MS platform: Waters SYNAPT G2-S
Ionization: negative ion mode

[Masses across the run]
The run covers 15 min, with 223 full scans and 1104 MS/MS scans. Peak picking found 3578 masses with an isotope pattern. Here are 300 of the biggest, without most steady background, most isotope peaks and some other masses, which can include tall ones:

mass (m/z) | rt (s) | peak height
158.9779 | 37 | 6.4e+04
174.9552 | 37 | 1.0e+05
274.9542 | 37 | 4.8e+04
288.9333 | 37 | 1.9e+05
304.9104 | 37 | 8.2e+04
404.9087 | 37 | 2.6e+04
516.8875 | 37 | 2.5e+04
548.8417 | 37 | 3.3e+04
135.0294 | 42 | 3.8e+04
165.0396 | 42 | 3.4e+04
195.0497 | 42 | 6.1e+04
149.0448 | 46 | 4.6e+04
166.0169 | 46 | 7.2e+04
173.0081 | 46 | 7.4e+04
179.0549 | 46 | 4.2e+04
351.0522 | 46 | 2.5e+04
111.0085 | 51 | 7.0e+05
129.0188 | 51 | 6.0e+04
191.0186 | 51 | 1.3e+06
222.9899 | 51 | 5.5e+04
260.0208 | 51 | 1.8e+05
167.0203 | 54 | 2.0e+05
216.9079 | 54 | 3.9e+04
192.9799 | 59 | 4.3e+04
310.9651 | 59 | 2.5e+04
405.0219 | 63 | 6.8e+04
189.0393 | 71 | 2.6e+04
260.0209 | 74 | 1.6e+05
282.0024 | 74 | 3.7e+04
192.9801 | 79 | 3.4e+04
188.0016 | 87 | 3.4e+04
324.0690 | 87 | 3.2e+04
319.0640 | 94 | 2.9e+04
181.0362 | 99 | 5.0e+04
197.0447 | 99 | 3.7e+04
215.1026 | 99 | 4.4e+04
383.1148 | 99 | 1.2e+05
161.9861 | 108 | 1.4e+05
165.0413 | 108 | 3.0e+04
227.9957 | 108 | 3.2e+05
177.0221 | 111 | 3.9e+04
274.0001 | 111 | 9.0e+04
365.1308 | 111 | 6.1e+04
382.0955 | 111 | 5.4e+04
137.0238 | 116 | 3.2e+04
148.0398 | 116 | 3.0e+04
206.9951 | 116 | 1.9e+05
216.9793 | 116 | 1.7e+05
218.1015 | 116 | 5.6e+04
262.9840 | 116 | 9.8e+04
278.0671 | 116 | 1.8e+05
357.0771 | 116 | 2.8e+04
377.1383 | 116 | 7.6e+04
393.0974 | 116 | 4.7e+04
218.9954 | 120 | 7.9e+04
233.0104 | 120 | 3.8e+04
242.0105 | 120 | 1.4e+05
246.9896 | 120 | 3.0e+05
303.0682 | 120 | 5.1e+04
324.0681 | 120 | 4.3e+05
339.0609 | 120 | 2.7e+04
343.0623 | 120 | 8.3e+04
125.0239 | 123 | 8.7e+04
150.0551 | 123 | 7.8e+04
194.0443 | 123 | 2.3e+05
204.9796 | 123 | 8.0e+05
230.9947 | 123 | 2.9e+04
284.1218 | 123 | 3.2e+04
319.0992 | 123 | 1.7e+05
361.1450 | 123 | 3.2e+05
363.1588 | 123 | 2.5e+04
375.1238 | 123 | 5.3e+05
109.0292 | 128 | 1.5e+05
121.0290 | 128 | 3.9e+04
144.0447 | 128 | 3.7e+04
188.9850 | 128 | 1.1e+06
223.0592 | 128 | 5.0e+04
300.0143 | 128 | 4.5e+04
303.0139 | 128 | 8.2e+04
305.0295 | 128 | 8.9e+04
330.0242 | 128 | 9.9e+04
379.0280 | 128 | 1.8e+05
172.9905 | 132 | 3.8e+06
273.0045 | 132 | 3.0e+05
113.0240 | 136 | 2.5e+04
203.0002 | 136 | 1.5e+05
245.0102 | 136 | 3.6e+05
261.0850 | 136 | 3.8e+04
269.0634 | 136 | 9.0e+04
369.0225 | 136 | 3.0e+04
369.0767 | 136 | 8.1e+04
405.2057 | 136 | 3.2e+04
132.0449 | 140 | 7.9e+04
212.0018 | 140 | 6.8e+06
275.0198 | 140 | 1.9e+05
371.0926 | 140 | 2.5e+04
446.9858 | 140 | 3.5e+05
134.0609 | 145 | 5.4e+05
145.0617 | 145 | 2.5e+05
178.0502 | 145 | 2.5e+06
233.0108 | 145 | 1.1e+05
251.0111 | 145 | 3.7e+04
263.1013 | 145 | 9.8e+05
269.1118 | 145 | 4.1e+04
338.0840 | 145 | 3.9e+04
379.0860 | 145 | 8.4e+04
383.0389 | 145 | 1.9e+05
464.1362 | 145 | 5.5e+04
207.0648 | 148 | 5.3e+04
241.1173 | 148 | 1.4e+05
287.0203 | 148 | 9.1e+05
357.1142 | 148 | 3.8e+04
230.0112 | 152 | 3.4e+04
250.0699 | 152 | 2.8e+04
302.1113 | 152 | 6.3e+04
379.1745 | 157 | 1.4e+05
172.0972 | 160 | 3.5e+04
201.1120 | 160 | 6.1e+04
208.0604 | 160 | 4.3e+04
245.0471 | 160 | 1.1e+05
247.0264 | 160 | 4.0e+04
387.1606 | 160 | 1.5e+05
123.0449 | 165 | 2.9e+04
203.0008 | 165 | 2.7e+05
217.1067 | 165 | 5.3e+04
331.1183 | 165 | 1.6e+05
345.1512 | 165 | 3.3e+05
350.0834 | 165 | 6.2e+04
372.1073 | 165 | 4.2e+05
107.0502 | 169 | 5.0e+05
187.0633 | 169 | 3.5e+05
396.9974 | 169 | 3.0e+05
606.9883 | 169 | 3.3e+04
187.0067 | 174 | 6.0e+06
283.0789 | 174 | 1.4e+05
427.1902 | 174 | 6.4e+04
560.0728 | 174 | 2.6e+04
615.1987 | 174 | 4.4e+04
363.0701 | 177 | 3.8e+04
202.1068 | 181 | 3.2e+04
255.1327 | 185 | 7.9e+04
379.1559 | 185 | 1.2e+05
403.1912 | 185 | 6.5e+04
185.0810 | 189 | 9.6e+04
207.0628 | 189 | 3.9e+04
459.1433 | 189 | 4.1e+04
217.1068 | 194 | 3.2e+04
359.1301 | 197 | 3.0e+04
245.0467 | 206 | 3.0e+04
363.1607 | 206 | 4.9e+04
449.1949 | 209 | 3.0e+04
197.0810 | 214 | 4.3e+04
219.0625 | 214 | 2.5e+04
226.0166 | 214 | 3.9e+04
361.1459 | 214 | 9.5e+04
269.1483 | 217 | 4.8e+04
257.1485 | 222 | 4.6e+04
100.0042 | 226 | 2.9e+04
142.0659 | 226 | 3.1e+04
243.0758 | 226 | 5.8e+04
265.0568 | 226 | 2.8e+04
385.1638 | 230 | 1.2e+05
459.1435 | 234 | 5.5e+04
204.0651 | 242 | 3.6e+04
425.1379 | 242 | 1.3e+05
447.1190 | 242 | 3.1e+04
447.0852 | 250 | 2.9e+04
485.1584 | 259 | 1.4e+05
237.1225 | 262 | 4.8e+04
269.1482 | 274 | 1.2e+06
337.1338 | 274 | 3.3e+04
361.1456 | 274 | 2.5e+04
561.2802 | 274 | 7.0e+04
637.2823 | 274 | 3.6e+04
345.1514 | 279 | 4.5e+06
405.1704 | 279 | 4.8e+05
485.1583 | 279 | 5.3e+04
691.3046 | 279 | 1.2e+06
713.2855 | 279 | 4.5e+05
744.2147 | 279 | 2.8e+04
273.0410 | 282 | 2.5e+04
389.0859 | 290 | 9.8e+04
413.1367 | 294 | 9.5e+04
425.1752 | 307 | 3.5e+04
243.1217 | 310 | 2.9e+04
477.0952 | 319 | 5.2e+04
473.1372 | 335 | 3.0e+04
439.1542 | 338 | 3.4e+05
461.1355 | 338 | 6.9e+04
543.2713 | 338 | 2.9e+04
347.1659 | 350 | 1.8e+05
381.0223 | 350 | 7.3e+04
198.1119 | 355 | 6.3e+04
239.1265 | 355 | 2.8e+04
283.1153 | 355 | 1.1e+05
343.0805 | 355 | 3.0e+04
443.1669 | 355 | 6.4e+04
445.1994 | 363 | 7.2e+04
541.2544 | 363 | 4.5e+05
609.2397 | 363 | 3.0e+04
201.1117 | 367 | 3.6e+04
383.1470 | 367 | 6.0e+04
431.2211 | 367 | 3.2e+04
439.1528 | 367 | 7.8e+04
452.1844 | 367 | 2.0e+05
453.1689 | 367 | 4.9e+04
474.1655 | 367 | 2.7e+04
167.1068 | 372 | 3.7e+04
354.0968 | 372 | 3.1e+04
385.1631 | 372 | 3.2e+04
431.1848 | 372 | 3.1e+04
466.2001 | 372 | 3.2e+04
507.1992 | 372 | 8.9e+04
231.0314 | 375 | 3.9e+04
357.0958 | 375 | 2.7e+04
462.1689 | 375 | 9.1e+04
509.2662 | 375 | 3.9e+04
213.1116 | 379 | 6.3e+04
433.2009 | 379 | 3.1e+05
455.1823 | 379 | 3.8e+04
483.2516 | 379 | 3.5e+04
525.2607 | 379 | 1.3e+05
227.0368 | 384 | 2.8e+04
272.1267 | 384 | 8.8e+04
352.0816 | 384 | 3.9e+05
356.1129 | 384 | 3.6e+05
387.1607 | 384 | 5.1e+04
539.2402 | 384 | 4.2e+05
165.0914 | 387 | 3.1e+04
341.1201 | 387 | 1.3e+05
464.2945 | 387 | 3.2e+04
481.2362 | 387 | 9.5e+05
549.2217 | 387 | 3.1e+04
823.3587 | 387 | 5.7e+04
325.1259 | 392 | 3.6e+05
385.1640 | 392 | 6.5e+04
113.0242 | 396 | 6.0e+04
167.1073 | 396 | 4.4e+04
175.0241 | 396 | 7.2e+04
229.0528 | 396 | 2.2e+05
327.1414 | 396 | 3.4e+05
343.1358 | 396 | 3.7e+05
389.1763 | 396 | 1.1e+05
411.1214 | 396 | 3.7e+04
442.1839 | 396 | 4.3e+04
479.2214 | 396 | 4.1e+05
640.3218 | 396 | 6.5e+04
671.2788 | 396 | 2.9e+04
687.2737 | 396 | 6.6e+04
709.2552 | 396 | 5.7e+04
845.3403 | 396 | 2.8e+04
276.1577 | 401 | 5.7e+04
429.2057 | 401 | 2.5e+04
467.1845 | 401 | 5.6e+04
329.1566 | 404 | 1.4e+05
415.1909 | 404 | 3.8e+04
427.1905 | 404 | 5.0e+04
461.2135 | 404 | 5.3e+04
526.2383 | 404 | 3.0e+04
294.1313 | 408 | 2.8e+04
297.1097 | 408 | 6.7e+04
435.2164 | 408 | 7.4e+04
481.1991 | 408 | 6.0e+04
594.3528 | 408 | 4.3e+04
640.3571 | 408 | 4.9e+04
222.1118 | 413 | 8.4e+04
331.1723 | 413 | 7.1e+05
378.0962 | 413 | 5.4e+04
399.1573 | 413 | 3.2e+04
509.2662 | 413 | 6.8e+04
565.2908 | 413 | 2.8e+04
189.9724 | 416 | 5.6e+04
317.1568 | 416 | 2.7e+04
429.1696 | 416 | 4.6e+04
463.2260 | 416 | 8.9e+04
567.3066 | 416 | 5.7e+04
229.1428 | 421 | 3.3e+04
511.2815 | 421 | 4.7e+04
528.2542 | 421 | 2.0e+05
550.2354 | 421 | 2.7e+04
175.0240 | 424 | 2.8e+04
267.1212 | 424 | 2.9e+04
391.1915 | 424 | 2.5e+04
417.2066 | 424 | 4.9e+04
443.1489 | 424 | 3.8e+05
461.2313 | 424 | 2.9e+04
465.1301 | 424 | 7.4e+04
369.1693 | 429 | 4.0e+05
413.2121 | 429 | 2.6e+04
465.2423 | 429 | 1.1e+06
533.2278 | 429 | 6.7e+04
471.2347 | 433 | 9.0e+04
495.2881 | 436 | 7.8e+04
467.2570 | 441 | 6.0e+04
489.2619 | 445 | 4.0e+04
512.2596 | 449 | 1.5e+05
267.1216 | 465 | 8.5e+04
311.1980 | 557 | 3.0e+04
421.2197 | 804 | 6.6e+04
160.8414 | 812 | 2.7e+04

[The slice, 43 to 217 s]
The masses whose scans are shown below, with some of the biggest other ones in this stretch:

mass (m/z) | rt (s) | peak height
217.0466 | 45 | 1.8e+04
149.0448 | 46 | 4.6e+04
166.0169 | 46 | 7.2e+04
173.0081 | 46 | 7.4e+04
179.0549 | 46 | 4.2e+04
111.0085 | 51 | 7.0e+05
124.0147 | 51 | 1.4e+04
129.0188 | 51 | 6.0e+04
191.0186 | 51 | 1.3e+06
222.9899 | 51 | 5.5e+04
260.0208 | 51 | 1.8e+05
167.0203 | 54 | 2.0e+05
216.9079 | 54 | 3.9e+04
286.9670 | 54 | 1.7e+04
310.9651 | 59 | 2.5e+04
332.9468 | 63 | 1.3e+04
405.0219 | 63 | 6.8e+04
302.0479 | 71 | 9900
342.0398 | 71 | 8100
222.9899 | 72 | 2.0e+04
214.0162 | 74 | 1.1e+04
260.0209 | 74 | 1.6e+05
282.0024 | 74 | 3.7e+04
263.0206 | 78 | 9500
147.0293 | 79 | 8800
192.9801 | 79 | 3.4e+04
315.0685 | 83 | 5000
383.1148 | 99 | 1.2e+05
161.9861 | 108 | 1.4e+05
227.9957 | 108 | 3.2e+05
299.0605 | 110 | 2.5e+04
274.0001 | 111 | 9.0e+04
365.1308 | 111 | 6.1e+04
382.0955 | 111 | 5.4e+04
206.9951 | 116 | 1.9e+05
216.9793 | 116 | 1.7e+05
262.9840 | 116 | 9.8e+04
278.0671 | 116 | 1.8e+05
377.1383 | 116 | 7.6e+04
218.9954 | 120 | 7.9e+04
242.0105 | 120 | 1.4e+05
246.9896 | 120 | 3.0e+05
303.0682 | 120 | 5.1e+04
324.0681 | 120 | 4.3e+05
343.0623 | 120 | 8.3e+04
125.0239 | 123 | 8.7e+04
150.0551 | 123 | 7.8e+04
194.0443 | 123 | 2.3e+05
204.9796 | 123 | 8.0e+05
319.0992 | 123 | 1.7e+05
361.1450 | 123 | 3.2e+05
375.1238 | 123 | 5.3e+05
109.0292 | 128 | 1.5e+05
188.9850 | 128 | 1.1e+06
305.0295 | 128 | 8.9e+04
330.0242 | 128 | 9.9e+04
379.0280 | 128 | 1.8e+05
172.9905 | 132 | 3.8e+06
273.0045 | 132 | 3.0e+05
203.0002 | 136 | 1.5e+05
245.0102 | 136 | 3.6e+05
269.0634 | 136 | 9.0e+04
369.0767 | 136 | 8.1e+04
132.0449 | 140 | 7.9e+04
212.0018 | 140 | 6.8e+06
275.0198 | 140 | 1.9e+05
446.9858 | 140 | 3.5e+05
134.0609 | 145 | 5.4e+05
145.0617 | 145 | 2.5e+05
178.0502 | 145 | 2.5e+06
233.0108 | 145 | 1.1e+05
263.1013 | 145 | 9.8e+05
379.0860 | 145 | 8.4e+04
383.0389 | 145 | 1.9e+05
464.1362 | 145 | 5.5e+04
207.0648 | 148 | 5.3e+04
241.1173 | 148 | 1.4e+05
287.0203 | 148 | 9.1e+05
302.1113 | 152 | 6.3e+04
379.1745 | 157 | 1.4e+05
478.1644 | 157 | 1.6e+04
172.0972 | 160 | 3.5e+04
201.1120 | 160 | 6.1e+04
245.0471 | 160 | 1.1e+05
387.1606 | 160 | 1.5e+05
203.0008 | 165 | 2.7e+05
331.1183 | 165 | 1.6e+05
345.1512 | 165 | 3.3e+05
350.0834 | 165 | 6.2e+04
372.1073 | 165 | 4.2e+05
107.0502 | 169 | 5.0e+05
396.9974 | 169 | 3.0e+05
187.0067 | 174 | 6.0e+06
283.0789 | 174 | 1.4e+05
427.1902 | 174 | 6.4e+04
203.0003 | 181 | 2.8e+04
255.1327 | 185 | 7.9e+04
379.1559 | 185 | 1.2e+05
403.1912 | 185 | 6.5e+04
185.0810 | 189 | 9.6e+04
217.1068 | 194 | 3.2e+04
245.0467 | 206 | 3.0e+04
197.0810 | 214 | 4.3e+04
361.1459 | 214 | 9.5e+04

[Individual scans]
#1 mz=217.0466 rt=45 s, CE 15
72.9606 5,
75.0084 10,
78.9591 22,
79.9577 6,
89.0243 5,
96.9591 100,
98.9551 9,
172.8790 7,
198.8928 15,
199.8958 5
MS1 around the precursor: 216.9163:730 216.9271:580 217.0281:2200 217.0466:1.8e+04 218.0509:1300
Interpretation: Reads as inorganic or metal-containing ion. (p = 0.80)

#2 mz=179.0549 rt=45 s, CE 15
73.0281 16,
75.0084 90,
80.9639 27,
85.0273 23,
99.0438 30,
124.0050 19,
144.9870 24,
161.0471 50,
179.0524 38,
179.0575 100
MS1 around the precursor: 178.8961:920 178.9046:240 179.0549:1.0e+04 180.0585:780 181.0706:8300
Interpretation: Likely formula C6H12O6 ([M-H]-, ion C6H11O6-).

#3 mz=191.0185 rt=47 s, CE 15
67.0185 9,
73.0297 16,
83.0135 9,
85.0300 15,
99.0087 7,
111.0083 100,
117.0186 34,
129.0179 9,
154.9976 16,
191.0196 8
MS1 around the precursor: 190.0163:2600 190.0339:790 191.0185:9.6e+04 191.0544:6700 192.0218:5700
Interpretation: Tentatively Citric acid, O=C(O)CC(O)(CC(=O)O)C(=O)O (C6H8O7, [M-H]-). A better scan would help confirm this. (p = 0.53).
Peaks:
  m/z 67.0185 C4H3O-
  m/z 73.0297 C3H5O2-
  m/z 83.0135 C4H3O2-
  m/z 85.0300 C4H5O2-
  m/z 99.0087 C4H3O3- (C2H4O4 lost)
  m/z 111.0083 C5H3O3- (CH4O4 lost)
  m/z 117.0186 C4H5O4- (C2H2O3 lost)
  m/z 191.0196 C6H7O7- precursor
Structure candidates for C6H8O7 [M-H]-, most likely first:
  Citric acid, O=C(O)CC(O)(CC(=O)O)C(=O)O (53%)
  2-(dioxiran-3-ylmethyl)-2-hydroxybutanedioic acid, O=C(O)CC(O)(CC1OO1)C(=O)O (4%)
  other (43%)

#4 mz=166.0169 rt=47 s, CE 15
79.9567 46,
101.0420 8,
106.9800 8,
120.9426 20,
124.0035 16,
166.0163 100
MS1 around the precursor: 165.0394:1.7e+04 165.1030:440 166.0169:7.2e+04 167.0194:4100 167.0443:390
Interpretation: Reads as inorganic or metal-containing ion. (p = 0.80)

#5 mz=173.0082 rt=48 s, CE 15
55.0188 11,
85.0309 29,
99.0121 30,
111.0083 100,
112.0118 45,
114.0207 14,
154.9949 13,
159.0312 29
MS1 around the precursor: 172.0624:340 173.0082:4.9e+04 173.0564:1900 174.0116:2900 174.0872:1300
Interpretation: Likely formula C6H6O6 ([M-H]-, ion C6H5O6-). (p = 0.86).
Peaks:
  m/z 55.0188 C3H3O-
  m/z 85.0309 C4H5O2- (C2O4 lost)
  m/z 111.0083 C5H3O3- (CH2O3 lost)

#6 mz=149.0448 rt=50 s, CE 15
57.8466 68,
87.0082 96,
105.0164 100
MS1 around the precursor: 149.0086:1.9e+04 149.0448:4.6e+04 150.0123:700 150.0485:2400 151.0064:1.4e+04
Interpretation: Ion formula probably C5H9O5-. A better scan would help confirm this.

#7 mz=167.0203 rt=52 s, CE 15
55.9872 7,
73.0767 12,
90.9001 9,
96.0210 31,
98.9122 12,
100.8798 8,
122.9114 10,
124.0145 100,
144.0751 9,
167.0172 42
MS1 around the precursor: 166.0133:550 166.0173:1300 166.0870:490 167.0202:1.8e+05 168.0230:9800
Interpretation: Tentatively Uric acid, O=c1[nH]c(=O)c2[nH]c(O)nc2[nH]1 (C5H4N4O3, [M-H]-). (p = 0.61).
Peaks:
  m/z 96.0210 C3H2N3O- (C2HNO2 lost)
  m/z 124.0145 C4H2N3O2- (HNCO lost)
Structure candidates for C5H4N4O3 [M-H]-, most likely first:
  Uric acid, O=c1[nH]c(=O)c2[nH]c(O)nc2[nH]1 (61%)
  2,4-dihydro-1H-pyrazolo[4,3-d]pyrimidine-3,5,7-trione, O=c1[nH]c(=O)c2[nH][nH]c(=O)c2[nH]1 (6%)
  other (33%)

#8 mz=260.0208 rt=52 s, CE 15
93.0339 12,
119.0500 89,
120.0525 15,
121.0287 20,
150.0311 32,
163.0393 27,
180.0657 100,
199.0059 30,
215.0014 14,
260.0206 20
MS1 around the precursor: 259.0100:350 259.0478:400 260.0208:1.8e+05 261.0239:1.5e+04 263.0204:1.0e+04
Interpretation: [M-H]- of C9H11NO6S, probably tyrosine O-sulfate, NC(Cc1ccc(OS(=O)(=O)O)cc1)C(=O)O. (p = 0.75). Likely class: Carboxylic acids and derivatives.
Peaks:
  m/z 93.0339 C6H5O-
  m/z 119.0500 C8H7O-
  m/z 121.0287 C7H5O2-
  m/z 163.0393 C9H7O3- (H3NO3S lost)
  m/z 180.0657 C9H10NO3- (SO3 lost)
  m/z 199.0059 C8H7O4S- (CH3NO2 lost)
  m/z 215.0014 C8H7O5S- (CH3NO lost)
  m/z 260.0206 C9H10NO6S- precursor
Structure candidates for C9H11NO6S [M-H]-, most likely first:
  tyrosine O-sulfate, NC(Cc1ccc(OS(=O)(=O)O)cc1)C(=O)O (75%)
  other (25%)

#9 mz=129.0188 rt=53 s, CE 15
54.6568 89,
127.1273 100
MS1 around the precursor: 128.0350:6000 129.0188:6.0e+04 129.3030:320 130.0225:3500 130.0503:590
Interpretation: Ion formula C5H5O4-; adduct and structure open. Another ion of the same compound would help confirm this. Some main peaks are unassigned, so the spectrum may be mixed.

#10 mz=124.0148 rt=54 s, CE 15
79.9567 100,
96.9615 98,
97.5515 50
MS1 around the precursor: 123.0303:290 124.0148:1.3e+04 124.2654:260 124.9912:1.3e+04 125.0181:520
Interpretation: Appears at about the same time as scan 7, which has this ion among its fragments, so it may be a piece formed before the scan. From this scan alone: Ion formula probably C4H2N3O2-. May be an in-source fragment. Some main peaks are unassigned, so the spectrum may be mixed.

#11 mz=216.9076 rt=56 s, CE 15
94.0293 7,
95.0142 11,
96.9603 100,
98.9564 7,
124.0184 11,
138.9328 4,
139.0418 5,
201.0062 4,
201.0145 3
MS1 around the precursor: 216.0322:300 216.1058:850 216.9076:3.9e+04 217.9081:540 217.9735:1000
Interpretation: Reads as inorganic or metal-containing ion. (p = 0.80)

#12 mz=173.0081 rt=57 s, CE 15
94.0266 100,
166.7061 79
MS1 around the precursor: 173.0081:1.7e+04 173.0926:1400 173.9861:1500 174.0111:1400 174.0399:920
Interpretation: Ion formula probably C6H5O6-. A better scan would help confirm this. Some main peaks are unassigned, so the spectrum may be mixed.

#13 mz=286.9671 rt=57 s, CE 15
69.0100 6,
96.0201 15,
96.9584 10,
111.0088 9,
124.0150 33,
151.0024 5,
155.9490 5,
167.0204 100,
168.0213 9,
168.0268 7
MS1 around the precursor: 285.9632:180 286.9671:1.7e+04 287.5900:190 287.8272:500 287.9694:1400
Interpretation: No confident match or formula.

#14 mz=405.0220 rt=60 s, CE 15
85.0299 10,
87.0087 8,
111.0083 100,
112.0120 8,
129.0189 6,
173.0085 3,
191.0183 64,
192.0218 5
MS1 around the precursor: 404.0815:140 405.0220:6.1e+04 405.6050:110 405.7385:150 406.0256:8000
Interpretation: Unknown.

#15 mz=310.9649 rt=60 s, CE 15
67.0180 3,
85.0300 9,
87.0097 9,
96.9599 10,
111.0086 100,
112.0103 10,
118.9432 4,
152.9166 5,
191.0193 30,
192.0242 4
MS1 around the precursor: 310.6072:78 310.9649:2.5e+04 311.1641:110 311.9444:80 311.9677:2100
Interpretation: Candidate ion formulas, none certain: C7H7N2O8S2- 0.35.

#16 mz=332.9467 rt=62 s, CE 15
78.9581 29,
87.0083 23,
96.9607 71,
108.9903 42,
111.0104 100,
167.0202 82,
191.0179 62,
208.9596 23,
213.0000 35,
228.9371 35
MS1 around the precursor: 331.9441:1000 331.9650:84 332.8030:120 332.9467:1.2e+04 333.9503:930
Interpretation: No confident match or formula.

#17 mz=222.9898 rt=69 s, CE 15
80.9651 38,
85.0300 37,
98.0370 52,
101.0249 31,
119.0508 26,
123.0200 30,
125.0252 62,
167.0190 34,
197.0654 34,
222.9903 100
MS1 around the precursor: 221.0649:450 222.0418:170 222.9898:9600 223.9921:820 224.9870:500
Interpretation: Ion formula probably C6H7O7S-. A better scan would help confirm this. (p = 0.85).
Peaks:
  m/z 80.9651 HO3S-
  m/z 85.0300 C4H5O2-
  m/z 101.0249 C4H5O3-
  m/z 125.0252 C6H5O3- (H2O4S lost)
  m/z 222.9903 C6H7O7S- precursor

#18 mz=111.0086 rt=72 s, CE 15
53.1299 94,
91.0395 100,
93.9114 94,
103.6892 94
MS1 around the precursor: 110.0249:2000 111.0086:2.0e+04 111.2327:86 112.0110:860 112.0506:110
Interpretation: This mass peaks at the same time as that of scan 3, which has this ion among its fragments, so it may be a piece formed before the scan. Going by this scan only: Ion formula C5H3O3-; adduct and structure open. A better scan would help confirm this. Some main peaks are unassigned, so the spectrum may be mixed.

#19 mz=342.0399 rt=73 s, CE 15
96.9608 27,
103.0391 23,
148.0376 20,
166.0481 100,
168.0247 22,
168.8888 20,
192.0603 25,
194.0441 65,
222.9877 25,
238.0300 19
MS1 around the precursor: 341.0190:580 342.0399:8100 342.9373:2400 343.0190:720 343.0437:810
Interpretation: Candidate ion formulas, none certain: C12H12N3O7S- 0.58. Top candidate: [M-H]- of C12H13N3O7S. Assuming C12H12N3O7S-: fragment formulas: 238.0300 C9H8N3O3S-, 192.0603 C9H10N3S-, 168.0247 C6H6N3OS-, 96.9608 HO4S-.

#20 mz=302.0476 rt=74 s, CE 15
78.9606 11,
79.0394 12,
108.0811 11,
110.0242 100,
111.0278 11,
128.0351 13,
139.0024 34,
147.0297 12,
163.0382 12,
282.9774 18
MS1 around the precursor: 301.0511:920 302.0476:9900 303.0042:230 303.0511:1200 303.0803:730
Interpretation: No annotation.

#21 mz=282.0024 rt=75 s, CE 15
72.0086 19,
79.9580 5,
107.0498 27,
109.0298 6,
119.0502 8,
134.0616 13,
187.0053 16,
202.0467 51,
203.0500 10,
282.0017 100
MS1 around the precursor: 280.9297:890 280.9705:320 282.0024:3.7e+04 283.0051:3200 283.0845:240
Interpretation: Losses from the precursor: SO3 to 202.0467.

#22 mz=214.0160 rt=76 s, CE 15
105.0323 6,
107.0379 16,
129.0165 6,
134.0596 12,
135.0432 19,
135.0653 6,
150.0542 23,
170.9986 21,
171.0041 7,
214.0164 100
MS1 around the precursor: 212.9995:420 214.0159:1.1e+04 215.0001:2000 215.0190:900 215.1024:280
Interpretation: Ion formula probably C8H8NO4S-. A better scan would help confirm this.

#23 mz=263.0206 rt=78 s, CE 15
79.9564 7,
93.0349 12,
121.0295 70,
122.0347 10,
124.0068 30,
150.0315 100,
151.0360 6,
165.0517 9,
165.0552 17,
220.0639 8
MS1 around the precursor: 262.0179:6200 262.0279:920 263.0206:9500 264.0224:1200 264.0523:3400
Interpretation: Ion formula probably C9H11O7S-. (p = 0.65).
Peaks:
  m/z 93.0349 C6H5O-
  m/z 121.0295 C7H5O2-
  m/z 165.0552 C9H9O3- (H2O4S lost)
Structure candidates for C9H12O7S [M-H]-, most likely first:
  COc1cc(C(O)CO)ccc1OS(=O)(=O)O (46%)
  other (54%)

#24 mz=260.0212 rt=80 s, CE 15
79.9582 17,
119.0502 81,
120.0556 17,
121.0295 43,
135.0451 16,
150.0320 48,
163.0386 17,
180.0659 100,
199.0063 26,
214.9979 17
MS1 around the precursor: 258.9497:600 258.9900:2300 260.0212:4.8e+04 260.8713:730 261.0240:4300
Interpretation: Comes out with scan 22, and together they fit one molecule, C8H9NO4S, as [M-H]- there and [M+HCOO]- here. Without that clue: [M-H]- of C9H11NO6S, probably tyrosine O-sulfate, NC(Cc1ccc(OS(=O)(=O)O)cc1)C(=O)O. (p = 0.73). Likely class: Carboxylic acids and derivatives.
Peaks:
  m/z 119.0502 C8H7O-
  m/z 121.0295 C7H5O2-
  m/z 135.0451 C8H7O2-
  m/z 180.0659 C9H10NO3- (SO3 lost)
  m/z 199.0063 C8H7O4S- (CH3NO2 lost)
Structure candidates for C9H11NO6S [M-H]-, most likely first:
  tyrosine O-sulfate, NC(Cc1ccc(OS(=O)(=O)O)cc1)C(=O)O (73%)
  other (27%)

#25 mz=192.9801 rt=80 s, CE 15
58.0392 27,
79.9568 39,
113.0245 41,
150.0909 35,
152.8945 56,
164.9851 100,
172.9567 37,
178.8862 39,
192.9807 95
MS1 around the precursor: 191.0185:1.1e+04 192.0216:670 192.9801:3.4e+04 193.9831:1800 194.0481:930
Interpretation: Ion formula C5H5O6S-; adduct and structure open. A better scan would help confirm this.

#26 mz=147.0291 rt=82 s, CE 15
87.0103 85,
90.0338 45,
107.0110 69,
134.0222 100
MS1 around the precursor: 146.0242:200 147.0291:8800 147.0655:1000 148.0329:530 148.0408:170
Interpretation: Ion formula probably C5H7O5-. A better scan would help confirm this. Some main peaks are unassigned, so the spectrum may be mixed.

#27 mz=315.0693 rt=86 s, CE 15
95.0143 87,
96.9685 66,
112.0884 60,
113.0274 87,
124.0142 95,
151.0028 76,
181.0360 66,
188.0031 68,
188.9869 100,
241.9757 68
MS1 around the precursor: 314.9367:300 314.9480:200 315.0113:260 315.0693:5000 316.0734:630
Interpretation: No confident match or formula.

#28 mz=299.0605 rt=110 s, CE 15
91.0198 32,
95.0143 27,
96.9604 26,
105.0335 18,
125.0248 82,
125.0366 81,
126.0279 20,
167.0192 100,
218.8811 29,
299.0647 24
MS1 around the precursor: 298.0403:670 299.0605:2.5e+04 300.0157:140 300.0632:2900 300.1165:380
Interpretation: Likely formula C10H12N4O7 ([M-H]-, ion C10H11N4O7-). A better scan would help confirm this. (p = 0.73).
Peaks:
  m/z 95.0143 C5H3O2-
  m/z 125.0248 C6H5O3-
  m/z 125.0366 C5H5N2O2-
  m/z 167.0192 C4H7O7-
  m/z 299.0647 C10H11N4O7- precursor
Structure candidates for C10H12N4O7 [M-H]-, most likely first:
  O=c1[nH]c(=O)c2[nH]c(=O)n(C3OC(CO)C(O)C3O)c2[nH]1 (27%)
  O=c1[nH]c2c(=O)[nH]c(=O)n(C3OC(CO)C(O)C3O)c2[nH]1 (9%)
  O=c1[nH]c2[nH]c(=O)n(C3OC(CO)C(O)C3O)c(=O)c2[nH]1 (6%)
  other (58%)

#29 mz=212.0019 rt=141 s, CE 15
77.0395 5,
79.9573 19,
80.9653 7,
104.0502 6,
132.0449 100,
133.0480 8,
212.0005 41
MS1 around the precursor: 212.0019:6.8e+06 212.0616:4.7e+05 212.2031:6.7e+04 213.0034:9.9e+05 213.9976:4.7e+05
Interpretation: Neutral formula C8H7NO4S ([M-H]-); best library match Indoxyl sulfate, SMILES O=S(=O)(O)Oc1c[nH]c2ccccc12.
Peaks:
  m/z 77.0395 C6H5-
  m/z 80.9653 HO3S-
  m/z 104.0502 C7H6N-
  m/z 132.0449 C8H6NO- (SO3 lost)
  m/z 212.0005 C8H6NO4S- precursor

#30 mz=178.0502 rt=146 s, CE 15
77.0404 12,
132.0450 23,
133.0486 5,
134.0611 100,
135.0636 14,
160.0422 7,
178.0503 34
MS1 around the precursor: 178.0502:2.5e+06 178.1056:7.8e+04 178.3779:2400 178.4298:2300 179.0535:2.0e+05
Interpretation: Ion formula C9H8NO3-; adduct and structure open. (p = 1.00).
Peaks:
  m/z 77.0404 C6H5-
  m/z 132.0450 C8H6NO- (CH2O2 lost)
  m/z 134.0611 C8H8NO- (CO2 lost)
  m/z 178.0503 C9H8NO3- precursor

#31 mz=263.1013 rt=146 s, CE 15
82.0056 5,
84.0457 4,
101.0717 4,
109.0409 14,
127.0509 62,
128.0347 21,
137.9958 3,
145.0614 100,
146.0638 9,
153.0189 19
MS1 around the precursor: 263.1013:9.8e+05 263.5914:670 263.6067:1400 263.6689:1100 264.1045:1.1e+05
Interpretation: Phenylacetylglutamine, C13H16N2O4, [M-H]-, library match (level 2). SMILES N=C(O)CCC(N=C(O)Cc1ccccc1)C(=O)O.
Peaks:
  m/z 84.0457 C4H6NO-
  m/z 101.0717 C4H9N2O-
  m/z 109.0409 C5H5N2O-
  m/z 127.0509 C5H7N2O2-
  m/z 128.0347 C5H6NO3-
  m/z 145.0614 C5H9N2O3-

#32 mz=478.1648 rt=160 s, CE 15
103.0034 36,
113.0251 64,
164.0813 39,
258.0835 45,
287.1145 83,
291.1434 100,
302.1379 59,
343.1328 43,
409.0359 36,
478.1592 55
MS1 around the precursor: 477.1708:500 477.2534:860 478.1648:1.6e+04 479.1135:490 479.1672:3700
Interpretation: Candidate ion formulas, none certain: C22H28N3O7S- 0.09.

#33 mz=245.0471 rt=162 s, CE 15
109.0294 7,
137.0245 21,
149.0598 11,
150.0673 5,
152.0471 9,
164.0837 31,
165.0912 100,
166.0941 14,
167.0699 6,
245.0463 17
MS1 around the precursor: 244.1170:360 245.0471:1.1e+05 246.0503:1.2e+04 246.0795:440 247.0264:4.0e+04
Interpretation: Likely formula C10H14O5S ([M-H]-, ion C10H13O5S-). (p = 0.98).
Peaks:
  m/z 109.0294 C6H5O2-
  m/z 137.0245 C7H5O3-
  m/z 149.0598 C9H9O2- (CH4O3S lost)
  m/z 165.0912 C10H13O2- (SO3 lost)
  m/z 245.0463 C10H13O5S- precursor

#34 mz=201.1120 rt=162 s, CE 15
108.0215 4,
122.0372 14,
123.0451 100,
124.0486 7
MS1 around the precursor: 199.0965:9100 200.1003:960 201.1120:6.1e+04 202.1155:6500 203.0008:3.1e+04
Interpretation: Ion formula C10H17O4-; adduct and structure open. (p = 0.97).
Peaks:
  m/z 123.0451 C7H7O2-

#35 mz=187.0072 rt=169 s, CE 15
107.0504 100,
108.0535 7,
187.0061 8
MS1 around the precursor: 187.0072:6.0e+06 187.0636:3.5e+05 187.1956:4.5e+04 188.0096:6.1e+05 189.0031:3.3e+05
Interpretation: Ion formula C7H7O4S-; adduct and structure open. (p = 1.00).
Peaks:
  m/z 107.0504 C7H7O- (SO3 lost)
  m/z 187.0061 C7H7O4S- precursor

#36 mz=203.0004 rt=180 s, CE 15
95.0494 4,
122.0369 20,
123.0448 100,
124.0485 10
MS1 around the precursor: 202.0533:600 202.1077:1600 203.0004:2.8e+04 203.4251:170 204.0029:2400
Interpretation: Likely formula C7H8O5S ([M-H]-, ion C7H7O5S-). (p = 0.96).
Peaks:
  m/z 123.0448 C7H7O2- (SO3 lost)
Structure candidates for C7H8O5S [M-H]-, most likely first:
  2-Methoxyphenol sulfate, COc1ccccc1OS(=O)(=O)O (26%)
  3-Methoxyphenol sulfate, COc1cccc(OS(=O)(=O)O)c1 (7%)
  other (67%)

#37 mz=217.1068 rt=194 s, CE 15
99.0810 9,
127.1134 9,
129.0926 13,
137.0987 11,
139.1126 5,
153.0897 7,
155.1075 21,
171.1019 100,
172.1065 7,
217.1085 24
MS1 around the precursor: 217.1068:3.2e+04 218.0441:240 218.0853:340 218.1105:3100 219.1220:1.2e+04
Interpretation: Ion formula C10H17O5-; adduct and structure open. (p = 1.00).
Peaks:
  m/z 99.0810 C6H11O-
  m/z 127.1134 C8H15O- (C2H2O4 lost)
  m/z 129.0926 C7H13O2- (C3H4O3 lost)
  m/z 137.0987 C9H13O- (CH4O4 lost)
  m/z 139.1126 C9H15O- (CH2O4 lost)
  m/z 155.1075 C9H15O2- (CH2O3 lost)
  m/z 171.1019 C9H15O3- (CH2O2 lost)
  m/z 217.1085 C10H17O5- precursor

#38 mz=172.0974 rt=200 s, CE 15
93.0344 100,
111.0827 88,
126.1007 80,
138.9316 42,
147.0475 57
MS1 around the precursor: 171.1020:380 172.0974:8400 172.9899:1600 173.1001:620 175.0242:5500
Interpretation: Ion formula C8H14NO3-; adduct and structure open. (p = 0.95).
Peaks:
  m/z 93.0344 C6H5O-
  m/z 111.0827 C7H11O- (CH3NO2 lost)

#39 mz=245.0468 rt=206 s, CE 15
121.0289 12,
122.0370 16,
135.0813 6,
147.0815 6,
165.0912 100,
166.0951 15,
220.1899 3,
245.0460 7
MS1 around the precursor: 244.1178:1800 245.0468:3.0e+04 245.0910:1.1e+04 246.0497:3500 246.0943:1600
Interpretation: Likely formula C10H14O5S ([M-H]-, ion C10H13O5S-). (p = 1.00). Likely class: Organic sulfuric acids and derivatives.
Peaks:
  m/z 121.0289 C7H5O2-
  m/z 135.0813 C9H11O-
  m/z 147.0815 C10H11O- (H2O4S lost)
  m/z 165.0912 C10H13O2- (SO3 lost)
Structure candidates for C10H14O5S [M-H]-, most likely first:
  CC(C)c1ccc(CO)cc1OS(=O)(=O)O (in silico) (14%)
  other (86%)

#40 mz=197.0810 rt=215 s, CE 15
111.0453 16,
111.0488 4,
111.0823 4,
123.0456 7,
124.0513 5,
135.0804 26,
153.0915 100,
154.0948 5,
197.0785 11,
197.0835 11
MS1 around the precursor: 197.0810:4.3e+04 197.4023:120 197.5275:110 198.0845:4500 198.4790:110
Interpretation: Likely formula C10H14O4 ([M-H]-, ion C10H13O4-). (p = 0.96).
Peaks:
  m/z 111.0453 C6H7O2- (C4H6O2 lost)
  m/z 111.0823 C7H11O- (C3H2O3 lost)
  m/z 123.0456 C7H7O2- (C3H6O2 lost)
  m/z 135.0804 C9H11O- (CH2O3 lost)
  m/z 153.0915 C9H13O2- (CO2 lost)
  m/z 197.0835 C10H13O4- precursor
Structure candidates for C10H14O4 [M-H]-, most likely first:
  O=C(O)CCCC1C(=O)CCCC1=O (in silico) (12%)
  4-(2,5-dimethyl-4-oxofuran-3-yl)butanoic acid, CC1=C(CCCC(=O)O)C(=O)C(C)O1 (6%)
  other (82%)

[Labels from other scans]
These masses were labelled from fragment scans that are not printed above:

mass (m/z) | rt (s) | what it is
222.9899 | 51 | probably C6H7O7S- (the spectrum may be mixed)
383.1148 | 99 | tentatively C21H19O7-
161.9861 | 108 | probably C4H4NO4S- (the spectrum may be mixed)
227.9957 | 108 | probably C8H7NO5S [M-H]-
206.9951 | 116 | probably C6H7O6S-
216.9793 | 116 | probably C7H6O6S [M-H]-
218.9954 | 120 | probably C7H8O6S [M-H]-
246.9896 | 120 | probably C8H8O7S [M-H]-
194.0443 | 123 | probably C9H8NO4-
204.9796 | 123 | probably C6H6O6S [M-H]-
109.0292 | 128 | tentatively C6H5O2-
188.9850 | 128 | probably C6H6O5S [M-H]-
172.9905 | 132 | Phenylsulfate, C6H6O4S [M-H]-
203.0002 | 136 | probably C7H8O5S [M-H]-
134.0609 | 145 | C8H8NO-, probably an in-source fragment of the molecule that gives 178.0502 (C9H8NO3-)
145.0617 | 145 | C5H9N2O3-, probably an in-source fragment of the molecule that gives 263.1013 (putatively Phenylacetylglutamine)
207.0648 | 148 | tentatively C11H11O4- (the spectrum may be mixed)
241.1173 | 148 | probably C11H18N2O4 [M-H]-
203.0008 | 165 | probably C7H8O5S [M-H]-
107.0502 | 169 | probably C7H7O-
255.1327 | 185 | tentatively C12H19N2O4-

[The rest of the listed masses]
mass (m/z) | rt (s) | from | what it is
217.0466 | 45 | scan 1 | probably an inorganic or metal-containing ion
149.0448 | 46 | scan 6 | tentatively C5H9O5-
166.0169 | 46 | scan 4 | probably an inorganic or metal-containing ion
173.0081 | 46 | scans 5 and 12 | probably C6H6O6 [M-H]-
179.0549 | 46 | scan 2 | probably C6H12O6 [M-H]-
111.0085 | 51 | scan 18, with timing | C5H3O3-, probably an in-source fragment of the molecule that gives 191.0186 (tentatively Citric acid)
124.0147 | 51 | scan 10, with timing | C4H2N3O2-, probably an in-source fragment of the molecule that gives 167.0203 (tentatively Uric acid)
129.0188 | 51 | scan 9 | probably C5H5O4- (the spectrum may be mixed)
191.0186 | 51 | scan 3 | tentatively Citric acid, C6H8O7 [M-H]-
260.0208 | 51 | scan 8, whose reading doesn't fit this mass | no label
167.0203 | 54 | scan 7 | tentatively Uric acid, C5H4N4O3 [M-H]-
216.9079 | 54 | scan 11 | probably an inorganic or metal-containing ion
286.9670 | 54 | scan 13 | no label
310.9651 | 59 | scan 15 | no label
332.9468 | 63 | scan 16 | no label
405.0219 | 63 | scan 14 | no label
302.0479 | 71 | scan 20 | no label
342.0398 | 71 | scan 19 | no label
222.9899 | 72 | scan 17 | tentatively C6H7O7S-
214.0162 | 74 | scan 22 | tentatively C8H8NO4S-, which with 260.0209 and 282.0024 fits [M-H]- of C8H9NO4S
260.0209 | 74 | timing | probably [M+HCOO]- of the molecule that gives 214.0162 (tentatively C8H9NO4S)
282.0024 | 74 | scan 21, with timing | probably [M-H+HCOONa]- of the molecule that gives 214.0162 (tentatively C8H9NO4S)
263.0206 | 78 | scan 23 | tentatively C9H11O7S-
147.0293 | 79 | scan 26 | tentatively C5H7O5- (the spectrum may be mixed)
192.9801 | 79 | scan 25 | probably C5H5O6S-
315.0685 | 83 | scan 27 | no label
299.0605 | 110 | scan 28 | probably C10H12N4O7 [M-H]-
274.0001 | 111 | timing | probably [M+HCOO]- of the molecule that gives 227.9957 (C8H7NO5S)
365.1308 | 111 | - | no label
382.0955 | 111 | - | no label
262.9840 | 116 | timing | probably [M+HCOO]- of the molecule that gives 216.9793 (C7H6O6S)
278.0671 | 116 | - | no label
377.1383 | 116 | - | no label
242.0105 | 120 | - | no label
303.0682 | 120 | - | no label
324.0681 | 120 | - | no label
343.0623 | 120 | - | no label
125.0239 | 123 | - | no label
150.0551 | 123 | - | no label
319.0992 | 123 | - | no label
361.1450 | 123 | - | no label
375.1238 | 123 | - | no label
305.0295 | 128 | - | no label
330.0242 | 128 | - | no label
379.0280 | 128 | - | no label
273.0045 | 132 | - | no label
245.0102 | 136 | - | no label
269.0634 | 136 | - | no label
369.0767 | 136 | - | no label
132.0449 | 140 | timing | probably an in-source fragment of the molecule that gives 212.0018 (putatively Indoxyl sulfate)
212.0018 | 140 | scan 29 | putatively Indoxyl sulfate, C8H7NO4S [M-H]-
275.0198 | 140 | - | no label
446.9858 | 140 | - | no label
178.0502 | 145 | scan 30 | C9H8NO3-
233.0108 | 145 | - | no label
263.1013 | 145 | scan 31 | putatively Phenylacetylglutamine, C13H16N2O4 [M-H]-
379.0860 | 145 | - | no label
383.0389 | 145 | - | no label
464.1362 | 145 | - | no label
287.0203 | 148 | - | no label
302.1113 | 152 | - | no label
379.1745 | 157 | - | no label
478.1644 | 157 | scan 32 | no label
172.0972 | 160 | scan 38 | C8H14NO3-
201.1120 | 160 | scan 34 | C10H17O4-
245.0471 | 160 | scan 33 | probably C10H14O5S [M-H]-
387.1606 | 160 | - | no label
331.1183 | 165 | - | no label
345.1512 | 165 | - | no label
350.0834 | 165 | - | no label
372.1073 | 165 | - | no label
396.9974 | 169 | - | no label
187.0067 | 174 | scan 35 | C7H7O4S-
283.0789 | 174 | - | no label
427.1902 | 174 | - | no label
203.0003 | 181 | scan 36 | probably C7H8O5S [M-H]-
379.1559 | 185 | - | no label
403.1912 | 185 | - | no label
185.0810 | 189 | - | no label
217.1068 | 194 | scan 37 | C10H17O5-
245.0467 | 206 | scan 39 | probably C10H14O5S [M-H]-
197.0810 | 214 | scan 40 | probably C10H14O4 [M-H]-
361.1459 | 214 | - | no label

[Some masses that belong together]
- At 51 s, 2 masses probably come from one molecule, tentatively Citric acid (C6H8O7): 191.0186 [M-H]- and 111.0085 fragment.
- At 54 s, 2 masses probably come from one molecule, tentatively Uric acid (C5H4N4O3): 167.0203 [M-H]- and 124.0147 fragment.
- At 74 s, 3 masses probably come from one molecule, C8H9NO4S: 214.0162 [M-H]-, 260.0209 [M+HCOO]- and 282.0024 [M-H+HCOONa]-.
- At 108 s, 2 masses probably come from one molecule, C8H7NO5S: 227.9957 [M-H]- and 274.0001 [M+HCOO]-.
- At 116 s, 2 masses probably come from one molecule, C7H6O6S: 216.9793 [M-H]- and 262.9840 [M+HCOO]-.
- At 140 s, 2 masses probably come from one molecule, putatively Indoxyl sulfate (C8H7NO4S): 212.0018 [M-H]- and 132.0449 fragment.
- At 145 s, 2 masses probably come from one molecule, putatively Phenylacetylglutamine (C13H16N2O4): 263.1013 [M-H]- and 145.0617 fragment.